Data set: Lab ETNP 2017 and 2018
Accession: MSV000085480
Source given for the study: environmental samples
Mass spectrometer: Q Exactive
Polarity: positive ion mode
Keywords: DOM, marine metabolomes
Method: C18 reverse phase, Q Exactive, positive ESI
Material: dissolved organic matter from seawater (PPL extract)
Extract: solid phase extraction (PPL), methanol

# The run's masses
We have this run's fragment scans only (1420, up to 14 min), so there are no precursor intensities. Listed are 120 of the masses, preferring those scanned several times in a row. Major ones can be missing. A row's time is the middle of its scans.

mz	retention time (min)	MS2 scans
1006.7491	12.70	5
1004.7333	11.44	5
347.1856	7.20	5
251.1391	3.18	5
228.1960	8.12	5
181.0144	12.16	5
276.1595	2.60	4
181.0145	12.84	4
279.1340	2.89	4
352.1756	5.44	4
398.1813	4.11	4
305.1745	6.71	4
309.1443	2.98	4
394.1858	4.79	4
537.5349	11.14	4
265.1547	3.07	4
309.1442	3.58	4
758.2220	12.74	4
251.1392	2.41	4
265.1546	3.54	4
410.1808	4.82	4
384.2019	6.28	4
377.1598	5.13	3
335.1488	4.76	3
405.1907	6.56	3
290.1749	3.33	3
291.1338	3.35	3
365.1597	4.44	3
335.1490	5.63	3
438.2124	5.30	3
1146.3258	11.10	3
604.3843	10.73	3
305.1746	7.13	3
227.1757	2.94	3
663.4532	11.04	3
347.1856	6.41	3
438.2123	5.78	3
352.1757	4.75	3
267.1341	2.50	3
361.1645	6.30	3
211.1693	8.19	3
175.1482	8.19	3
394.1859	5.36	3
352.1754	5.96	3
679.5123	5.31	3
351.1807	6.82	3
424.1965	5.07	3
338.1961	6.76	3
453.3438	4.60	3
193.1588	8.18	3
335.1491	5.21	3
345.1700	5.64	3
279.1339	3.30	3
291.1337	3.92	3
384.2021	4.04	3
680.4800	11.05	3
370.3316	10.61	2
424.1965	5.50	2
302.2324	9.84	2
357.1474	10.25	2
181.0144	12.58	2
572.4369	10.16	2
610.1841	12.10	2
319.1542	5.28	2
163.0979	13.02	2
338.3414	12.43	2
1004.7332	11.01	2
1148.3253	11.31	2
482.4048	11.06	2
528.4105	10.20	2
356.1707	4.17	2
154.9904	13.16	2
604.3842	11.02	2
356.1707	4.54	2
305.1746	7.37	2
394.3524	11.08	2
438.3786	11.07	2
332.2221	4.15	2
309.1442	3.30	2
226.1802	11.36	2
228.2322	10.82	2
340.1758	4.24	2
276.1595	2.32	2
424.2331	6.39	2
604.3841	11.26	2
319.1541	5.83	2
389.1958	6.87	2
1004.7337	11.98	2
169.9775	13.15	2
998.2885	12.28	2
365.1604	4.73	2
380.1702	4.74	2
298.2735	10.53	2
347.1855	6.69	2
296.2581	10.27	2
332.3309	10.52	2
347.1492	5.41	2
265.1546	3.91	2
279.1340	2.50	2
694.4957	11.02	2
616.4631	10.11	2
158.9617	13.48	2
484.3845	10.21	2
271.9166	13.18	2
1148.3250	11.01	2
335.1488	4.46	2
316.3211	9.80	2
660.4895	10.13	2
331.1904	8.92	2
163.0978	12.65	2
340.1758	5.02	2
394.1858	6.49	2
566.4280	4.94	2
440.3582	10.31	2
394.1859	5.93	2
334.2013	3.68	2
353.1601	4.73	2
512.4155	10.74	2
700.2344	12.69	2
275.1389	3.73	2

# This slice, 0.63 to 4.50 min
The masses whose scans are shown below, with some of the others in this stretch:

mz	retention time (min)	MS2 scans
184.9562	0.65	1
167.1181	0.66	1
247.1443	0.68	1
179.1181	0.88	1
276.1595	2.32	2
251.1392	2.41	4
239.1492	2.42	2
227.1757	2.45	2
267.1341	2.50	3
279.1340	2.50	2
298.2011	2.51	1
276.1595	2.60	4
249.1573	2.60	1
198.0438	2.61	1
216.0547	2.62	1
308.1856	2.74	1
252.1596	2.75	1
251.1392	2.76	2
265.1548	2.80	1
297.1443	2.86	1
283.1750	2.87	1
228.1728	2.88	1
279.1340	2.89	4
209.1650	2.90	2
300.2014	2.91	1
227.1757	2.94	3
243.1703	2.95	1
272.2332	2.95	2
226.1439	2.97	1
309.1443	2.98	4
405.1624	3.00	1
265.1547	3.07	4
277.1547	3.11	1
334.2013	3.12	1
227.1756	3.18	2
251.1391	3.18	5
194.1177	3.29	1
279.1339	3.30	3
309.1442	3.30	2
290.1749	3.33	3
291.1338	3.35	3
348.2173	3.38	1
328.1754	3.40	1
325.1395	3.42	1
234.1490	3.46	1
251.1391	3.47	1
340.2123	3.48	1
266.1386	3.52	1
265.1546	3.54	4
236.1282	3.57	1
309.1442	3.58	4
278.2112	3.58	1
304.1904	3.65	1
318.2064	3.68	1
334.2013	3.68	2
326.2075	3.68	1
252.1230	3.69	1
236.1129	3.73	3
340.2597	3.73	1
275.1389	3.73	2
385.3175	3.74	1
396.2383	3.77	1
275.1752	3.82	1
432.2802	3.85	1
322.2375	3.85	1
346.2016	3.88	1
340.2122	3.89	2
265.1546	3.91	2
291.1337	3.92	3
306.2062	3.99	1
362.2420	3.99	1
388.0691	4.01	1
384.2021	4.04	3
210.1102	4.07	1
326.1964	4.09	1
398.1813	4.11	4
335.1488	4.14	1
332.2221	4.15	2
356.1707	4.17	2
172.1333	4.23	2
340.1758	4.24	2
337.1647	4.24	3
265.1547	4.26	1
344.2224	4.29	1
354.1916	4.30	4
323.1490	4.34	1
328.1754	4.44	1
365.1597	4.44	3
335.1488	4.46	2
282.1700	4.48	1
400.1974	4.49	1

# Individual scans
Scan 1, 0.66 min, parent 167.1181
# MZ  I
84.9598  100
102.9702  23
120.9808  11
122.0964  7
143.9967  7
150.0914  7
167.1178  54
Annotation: Ion formula probably C9H15N2O+. This spectrum alone may not be enough to confirm it. Much of the strong signal is not assigned to this ion.

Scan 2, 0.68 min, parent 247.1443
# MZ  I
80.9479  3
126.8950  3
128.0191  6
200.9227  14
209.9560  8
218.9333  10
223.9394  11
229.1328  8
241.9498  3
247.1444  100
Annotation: Mass differences fit H2O to 229.1328. No confident formula. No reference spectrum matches.

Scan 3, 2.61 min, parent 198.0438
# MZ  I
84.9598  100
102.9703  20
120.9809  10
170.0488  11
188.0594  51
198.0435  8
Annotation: Reads as calcium adduct ion (CaC7H12NO3+). (p = 0.80)

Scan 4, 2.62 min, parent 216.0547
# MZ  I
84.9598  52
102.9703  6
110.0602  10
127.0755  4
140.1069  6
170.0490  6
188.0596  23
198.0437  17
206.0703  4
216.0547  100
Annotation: Reads as calcium adduct ion (CaC7H14NO4+). (p = 0.74)

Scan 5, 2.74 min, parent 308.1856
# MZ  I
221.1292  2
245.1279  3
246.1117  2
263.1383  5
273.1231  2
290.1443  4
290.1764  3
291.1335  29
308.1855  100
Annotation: Ion formula probably C17H26NO4+. This spectrum alone may not be enough to confirm it.

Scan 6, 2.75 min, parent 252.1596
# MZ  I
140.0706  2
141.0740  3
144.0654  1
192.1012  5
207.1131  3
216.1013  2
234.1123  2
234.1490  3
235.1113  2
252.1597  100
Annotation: Ion formula probably C14H22NO3+. (p = 0.88).
Peak assignments: 252.1597 = C14H22NO3+ precursor; 234.1490 = C14H20NO2+; 192.1012 = C11H14NO2+; 144.0654 = C6H10NO3+; 140.0706 = C7H10NO2+

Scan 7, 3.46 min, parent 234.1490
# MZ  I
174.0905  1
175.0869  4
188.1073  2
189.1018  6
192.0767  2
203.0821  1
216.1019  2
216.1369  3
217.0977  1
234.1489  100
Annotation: Ion formula probably C14H20NO2+.

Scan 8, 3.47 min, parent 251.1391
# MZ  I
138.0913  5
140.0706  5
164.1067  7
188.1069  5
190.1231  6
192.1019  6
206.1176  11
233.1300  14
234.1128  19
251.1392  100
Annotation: C13H19N2O3+; most likely C13H18N2O3 as [M+H]+. No structure assigned. (p = 0.70).
Peak assignments: 251.1392 = C13H19N2O3+ precursor; 234.1128 = C13H16NO3+; 206.1176 = C12H16NO2+; 192.1019 = C11H14NO2+; 190.1231 = C12H16NO+; 188.1069 = C12H14NO+; 164.1067 = C10H14NO+; 140.0706 = C7H10NO2+; 138.0913 = C8H12NO+

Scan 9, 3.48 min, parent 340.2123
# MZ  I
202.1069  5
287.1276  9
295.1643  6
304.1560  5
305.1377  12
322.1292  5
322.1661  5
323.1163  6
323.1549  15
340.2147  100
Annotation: No confident formula. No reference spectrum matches.

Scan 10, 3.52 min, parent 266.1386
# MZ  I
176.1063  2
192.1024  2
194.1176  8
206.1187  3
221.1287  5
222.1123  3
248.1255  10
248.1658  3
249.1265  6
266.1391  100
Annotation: Composition C14H20NO4+; not identified further.

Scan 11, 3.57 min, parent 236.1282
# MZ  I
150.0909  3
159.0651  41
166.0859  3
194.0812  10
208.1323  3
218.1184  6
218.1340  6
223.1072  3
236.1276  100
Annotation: Ion formula probably C13H18NO3+.

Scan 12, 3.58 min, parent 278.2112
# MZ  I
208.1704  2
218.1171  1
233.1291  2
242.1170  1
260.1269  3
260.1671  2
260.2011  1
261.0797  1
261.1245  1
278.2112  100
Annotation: Ion formula probably C17H28NO2+. Another ion of the same compound would help confirm this.

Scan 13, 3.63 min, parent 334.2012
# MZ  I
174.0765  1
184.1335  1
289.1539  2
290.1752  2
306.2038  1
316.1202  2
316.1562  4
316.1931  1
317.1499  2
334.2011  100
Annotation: Composition C19H28NO4+; not identified further. A better scan would help confirm this.

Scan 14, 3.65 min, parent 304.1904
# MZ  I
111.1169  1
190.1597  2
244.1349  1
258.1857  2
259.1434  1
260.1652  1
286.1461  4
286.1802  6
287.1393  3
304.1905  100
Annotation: Ion formula probably C18H26NO3+. A better scan would help confirm this. (p = 0.80).
Peak assignments: 304.1905 = C18H26NO3+ precursor; 286.1802 = C18H24NO2+; 260.1652 = C16H22NO2+; 258.1857 = C17H24NO+; 190.1597 = C13H20N+; 111.1169 = C8H15+

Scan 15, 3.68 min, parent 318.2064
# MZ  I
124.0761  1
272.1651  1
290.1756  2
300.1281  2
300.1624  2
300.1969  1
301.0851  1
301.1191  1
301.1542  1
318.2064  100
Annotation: Ion formula probably C19H28NO3+.

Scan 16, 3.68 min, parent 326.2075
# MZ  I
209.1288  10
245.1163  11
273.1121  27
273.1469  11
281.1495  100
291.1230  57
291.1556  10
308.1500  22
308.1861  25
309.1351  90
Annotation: Mass differences fit C2H7N to 281.1495. No confident formula. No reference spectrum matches.

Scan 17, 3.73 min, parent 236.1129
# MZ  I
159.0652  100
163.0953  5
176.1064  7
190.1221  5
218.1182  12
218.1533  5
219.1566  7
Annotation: [M+NH4]+ of C9H14O6, probably triacetin, CC(=O)OCC(COC(C)=O)OC(C)=O. (p = 0.79).
Possible structures for C9H14O6 [M+NH4]+ (probability): triacetin, CC(=O)OCC(COC(C)=O)OC(C)=O: 0.79; 1,1-diacetyloxypropan-2-yl acetate, CC(=O)OC(C)C(OC(C)=O)OC(C)=O: 0.04; other: 0.17
Peak assignments: 159.0652 = C7H11O4+

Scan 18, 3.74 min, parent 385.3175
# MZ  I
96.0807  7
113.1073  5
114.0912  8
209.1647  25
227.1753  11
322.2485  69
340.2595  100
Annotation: Mass differences fit C2H7N to 340.2595. Tentative formulas, best first: C20H41N4O3+ 0.74. If right, neutral C20H40N4O3, [M+H]+. If C20H41N4O3+: fragments: 340.2595 C18H34N3O3+, 322.2485 C18H32N3O2+, 227.1753 C12H23N2O2+, 209.1647 C12H21N2O+, 114.0912 C6H12NO+, 113.1073 C6H13N2+, 96.0807 C6H10N+. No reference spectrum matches.

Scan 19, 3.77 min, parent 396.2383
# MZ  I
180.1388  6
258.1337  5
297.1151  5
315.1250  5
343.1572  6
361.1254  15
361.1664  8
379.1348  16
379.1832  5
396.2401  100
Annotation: No confident formula. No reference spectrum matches.

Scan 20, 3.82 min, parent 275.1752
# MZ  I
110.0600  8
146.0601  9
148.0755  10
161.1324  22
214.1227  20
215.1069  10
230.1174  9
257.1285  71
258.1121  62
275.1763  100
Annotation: Reads as calcium adduct ion (CaC10H27N4O2+). (p = 0.58)

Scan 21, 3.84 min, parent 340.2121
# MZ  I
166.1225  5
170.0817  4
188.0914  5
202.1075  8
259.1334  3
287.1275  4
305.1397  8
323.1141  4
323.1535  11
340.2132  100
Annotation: Ion formula probably C18H30NO5+. Another ion of the same compound would help confirm this.

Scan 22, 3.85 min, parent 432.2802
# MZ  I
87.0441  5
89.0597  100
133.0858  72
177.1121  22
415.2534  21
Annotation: [M+NH4]+ of C18H38O10, probably Nonaethylene glycol, OCCOCCOCCOCCOCCOCCOCCOCCOCCO. (p = 0.88). Class: Organooxygen compounds.
Possible structures for C18H38O10 [M+NH4]+ (probability): Nonaethylene glycol, OCCOCCOCCOCCOCCOCCOCCOCCOCCO: 0.88; other: 0.12
Peak assignments: 415.2534 = C18H39O10+; 177.1121 = C8H17O4+; 133.0858 = C6H13O3+; 89.0597 = C4H9O2+; 87.0441 = C4H7O2+

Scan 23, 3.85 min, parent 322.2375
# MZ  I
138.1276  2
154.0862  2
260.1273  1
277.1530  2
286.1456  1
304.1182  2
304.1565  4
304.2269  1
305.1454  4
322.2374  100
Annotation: Ion formula probably C19H32NO3+. A better scan would help confirm this.

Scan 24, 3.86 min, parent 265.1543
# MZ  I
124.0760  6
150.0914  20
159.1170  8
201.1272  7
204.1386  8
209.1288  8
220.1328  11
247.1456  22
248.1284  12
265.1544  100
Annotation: Composition C14H21N2O3+; not identified further. (p = 0.99).
Peak assignments: 265.1544 = C14H21N2O3+ precursor; 248.1284 = C14H18NO3+; 220.1328 = C13H18NO2+; 209.1288 = C11H17N2O2+; 204.1386 = C13H18NO+; 159.1170 = C12H15+; 150.0914 = C9H12NO+; 124.0760 = C7H10NO+

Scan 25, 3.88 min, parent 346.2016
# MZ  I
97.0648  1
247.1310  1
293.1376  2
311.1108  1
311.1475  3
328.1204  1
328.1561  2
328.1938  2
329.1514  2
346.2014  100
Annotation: Fragments with one fitting formula: 97.0648 C6H9O+. No confident formula. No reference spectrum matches.

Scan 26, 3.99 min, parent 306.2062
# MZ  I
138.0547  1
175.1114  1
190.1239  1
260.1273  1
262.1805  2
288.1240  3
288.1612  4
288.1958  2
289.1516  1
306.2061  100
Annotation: Ion formula probably C18H28NO3+.

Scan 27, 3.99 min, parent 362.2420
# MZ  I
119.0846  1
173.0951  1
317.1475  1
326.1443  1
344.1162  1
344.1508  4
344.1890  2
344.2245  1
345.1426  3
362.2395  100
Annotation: Ion formula probably C18H33N3NaO3+. Another ion of the same compound would help confirm this.

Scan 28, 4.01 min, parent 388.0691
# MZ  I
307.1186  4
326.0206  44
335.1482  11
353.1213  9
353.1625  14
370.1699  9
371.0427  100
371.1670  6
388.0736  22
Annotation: Mass differences fit NH3 to 371.0427. Tentative formulas, best first: C18H15ClN3O5+ 0.25. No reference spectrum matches.

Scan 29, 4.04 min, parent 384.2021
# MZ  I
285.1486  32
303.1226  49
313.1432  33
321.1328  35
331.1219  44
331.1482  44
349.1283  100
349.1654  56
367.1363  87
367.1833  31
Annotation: C19H30NO7+; most likely C19H26O7 as [M+NH4]+. No structure assigned. (p = 0.97).
Peak assignments: 349.1654 = C19H25O6+; 321.1328 = C17H21O6+; 313.1432 = C19H21O4+; 303.1226 = C17H19O5+; 285.1486 = C18H21O3+

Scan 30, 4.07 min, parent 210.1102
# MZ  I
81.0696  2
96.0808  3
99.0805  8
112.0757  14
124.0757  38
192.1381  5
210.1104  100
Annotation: C9H17NNaO3+; most likely C9H17NO3 as [M+Na]+. No structure assigned. (p = 0.86). Class: Fatty Acyls. Another ion of the same compound would help confirm this.
Peak assignments: 210.1104 = C9H17NNaO3+ precursor; 124.0757 = C7H10NO+; 112.0757 = C6H10NO+; 99.0805 = C6H11O+; 96.0808 = C6H10N+; 81.0696 = C6H9+

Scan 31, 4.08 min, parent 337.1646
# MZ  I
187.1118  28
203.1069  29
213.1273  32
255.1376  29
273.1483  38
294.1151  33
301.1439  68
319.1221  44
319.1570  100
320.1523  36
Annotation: Mass differences fit 2 H2O to 301.1439, CH2O2 + H2O to 273.1483. No confident formula. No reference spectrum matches.

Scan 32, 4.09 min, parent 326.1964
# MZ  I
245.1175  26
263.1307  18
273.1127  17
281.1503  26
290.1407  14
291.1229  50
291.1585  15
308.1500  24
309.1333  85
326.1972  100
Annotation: Reads as calcium adduct ion (CaC11H32N3O5+). (p = 0.53)

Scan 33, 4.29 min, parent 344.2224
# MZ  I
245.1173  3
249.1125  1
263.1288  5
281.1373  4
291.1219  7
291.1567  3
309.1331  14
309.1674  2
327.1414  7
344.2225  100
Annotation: No confident formula. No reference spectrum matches.

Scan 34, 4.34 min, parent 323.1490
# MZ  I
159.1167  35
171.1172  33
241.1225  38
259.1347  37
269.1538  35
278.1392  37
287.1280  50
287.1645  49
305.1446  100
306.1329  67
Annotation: Mass differences fit 2 H2O to 287.1280. Fragments with one fitting formula: 171.1172 C13H15+, 159.1167 C12H15+. No confident formula. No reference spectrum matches.

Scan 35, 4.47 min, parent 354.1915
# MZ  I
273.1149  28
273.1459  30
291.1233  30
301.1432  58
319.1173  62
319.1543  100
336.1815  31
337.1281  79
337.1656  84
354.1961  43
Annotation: Composition C18H28NO6+; not identified further. (p = 1.00).
Peak assignments: 337.1656 = C18H25O6+; 336.1815 = C18H26NO5+; 319.1543 = C18H23O5+; 301.1432 = C18H21O4+; 291.1233 = C16H19O5+

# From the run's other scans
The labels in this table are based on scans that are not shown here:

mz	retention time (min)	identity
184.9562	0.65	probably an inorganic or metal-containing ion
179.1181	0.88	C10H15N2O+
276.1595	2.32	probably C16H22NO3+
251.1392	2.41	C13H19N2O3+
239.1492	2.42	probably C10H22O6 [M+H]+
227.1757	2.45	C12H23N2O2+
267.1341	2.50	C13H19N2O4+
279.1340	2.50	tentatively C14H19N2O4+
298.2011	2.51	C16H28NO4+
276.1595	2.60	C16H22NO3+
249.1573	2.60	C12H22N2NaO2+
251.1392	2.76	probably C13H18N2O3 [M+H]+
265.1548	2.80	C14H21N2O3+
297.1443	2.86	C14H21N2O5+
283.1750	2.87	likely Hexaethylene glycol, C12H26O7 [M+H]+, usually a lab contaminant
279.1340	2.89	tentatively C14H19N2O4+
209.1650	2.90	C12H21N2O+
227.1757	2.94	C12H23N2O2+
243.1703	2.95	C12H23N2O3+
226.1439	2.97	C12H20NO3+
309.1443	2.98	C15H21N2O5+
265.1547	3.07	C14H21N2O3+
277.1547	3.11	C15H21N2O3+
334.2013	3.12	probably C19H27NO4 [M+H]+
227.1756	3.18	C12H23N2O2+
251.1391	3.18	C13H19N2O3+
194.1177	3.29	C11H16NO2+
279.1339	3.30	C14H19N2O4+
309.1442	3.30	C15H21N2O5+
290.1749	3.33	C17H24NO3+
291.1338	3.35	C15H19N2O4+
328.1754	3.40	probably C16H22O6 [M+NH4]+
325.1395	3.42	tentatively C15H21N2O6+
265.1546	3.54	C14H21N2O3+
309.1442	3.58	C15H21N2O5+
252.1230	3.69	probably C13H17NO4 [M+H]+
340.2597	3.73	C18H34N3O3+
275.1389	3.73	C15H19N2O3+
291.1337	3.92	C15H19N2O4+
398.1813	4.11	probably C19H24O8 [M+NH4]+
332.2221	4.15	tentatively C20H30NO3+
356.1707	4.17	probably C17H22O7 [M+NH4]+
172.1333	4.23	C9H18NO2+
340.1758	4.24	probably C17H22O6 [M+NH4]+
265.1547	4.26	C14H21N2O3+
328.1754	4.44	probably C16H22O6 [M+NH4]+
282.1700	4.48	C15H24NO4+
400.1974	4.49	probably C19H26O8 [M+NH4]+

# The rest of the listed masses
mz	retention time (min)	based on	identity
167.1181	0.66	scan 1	tentatively C9H15N2O+ (the spectrum may be mixed)
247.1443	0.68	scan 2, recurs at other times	not assigned (perhaps background, or a peak's tail)
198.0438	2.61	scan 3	probably a calcium adduct ion
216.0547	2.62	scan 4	probably a calcium adduct ion
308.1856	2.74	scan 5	tentatively C17H26NO4+
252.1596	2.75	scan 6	tentatively C14H22NO3+
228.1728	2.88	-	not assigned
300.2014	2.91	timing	probably [M+NH4]+ of the molecule that gives 283.1750 (likely Hexaethylene glycol), usually a lab contaminant
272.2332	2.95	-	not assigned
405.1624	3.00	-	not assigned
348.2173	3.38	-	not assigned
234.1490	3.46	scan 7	tentatively C14H20NO2+
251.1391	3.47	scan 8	probably C13H18N2O3 [M+H]+
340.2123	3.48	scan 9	not assigned
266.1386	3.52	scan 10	probably C14H20NO4+
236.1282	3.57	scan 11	tentatively C13H18NO3+
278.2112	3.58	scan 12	tentatively C17H28NO2+
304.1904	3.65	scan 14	tentatively C18H26NO3+
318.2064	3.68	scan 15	tentatively C19H28NO3+
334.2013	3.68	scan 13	probably C19H28NO4+
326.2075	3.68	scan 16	not assigned
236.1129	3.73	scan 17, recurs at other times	likely triacetin, C9H14O6 [M+NH4]+ (perhaps background, or a peak's tail)
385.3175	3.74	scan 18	not assigned
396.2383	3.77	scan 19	not assigned
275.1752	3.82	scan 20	probably a calcium adduct ion
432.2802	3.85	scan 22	likely Nonaethylene glycol, C18H38O10 [M+NH4]+, usually a lab contaminant
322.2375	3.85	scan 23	tentatively C19H32NO3+
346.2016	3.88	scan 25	not assigned
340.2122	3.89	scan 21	tentatively C18H30NO5+
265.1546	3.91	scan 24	C14H21N2O3+
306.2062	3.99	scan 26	tentatively C18H28NO3+
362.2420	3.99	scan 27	tentatively C18H33N3NaO3+
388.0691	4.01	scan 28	not assigned
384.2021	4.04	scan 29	probably C19H26O7 [M+NH4]+
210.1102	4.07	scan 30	probably C9H17NO3 [M+Na]+
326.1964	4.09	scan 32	probably a calcium adduct ion
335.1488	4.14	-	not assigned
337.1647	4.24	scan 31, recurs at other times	not assigned (perhaps background, or a peak's tail)
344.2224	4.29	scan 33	not assigned
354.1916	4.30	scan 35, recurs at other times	C18H28NO6+ (perhaps background, or a peak's tail)
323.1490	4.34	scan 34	not assigned
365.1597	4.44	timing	probably [M+H-H2O]+ of the molecule that gives 400.1974 (C19H26O8)
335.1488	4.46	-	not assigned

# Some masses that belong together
- At 2.87 min, 2 masses probably come from one molecule, likely Hexaethylene glycol (C12H26O7), usually a lab contaminant: 283.1750 [M+H]+ and 300.2014 [M+NH4]+.
- At 4.49 min, 2 masses probably come from one molecule, C19H26O8: 400.1974 [M+NH4]+ and 365.1597 [M+H-H2O]+.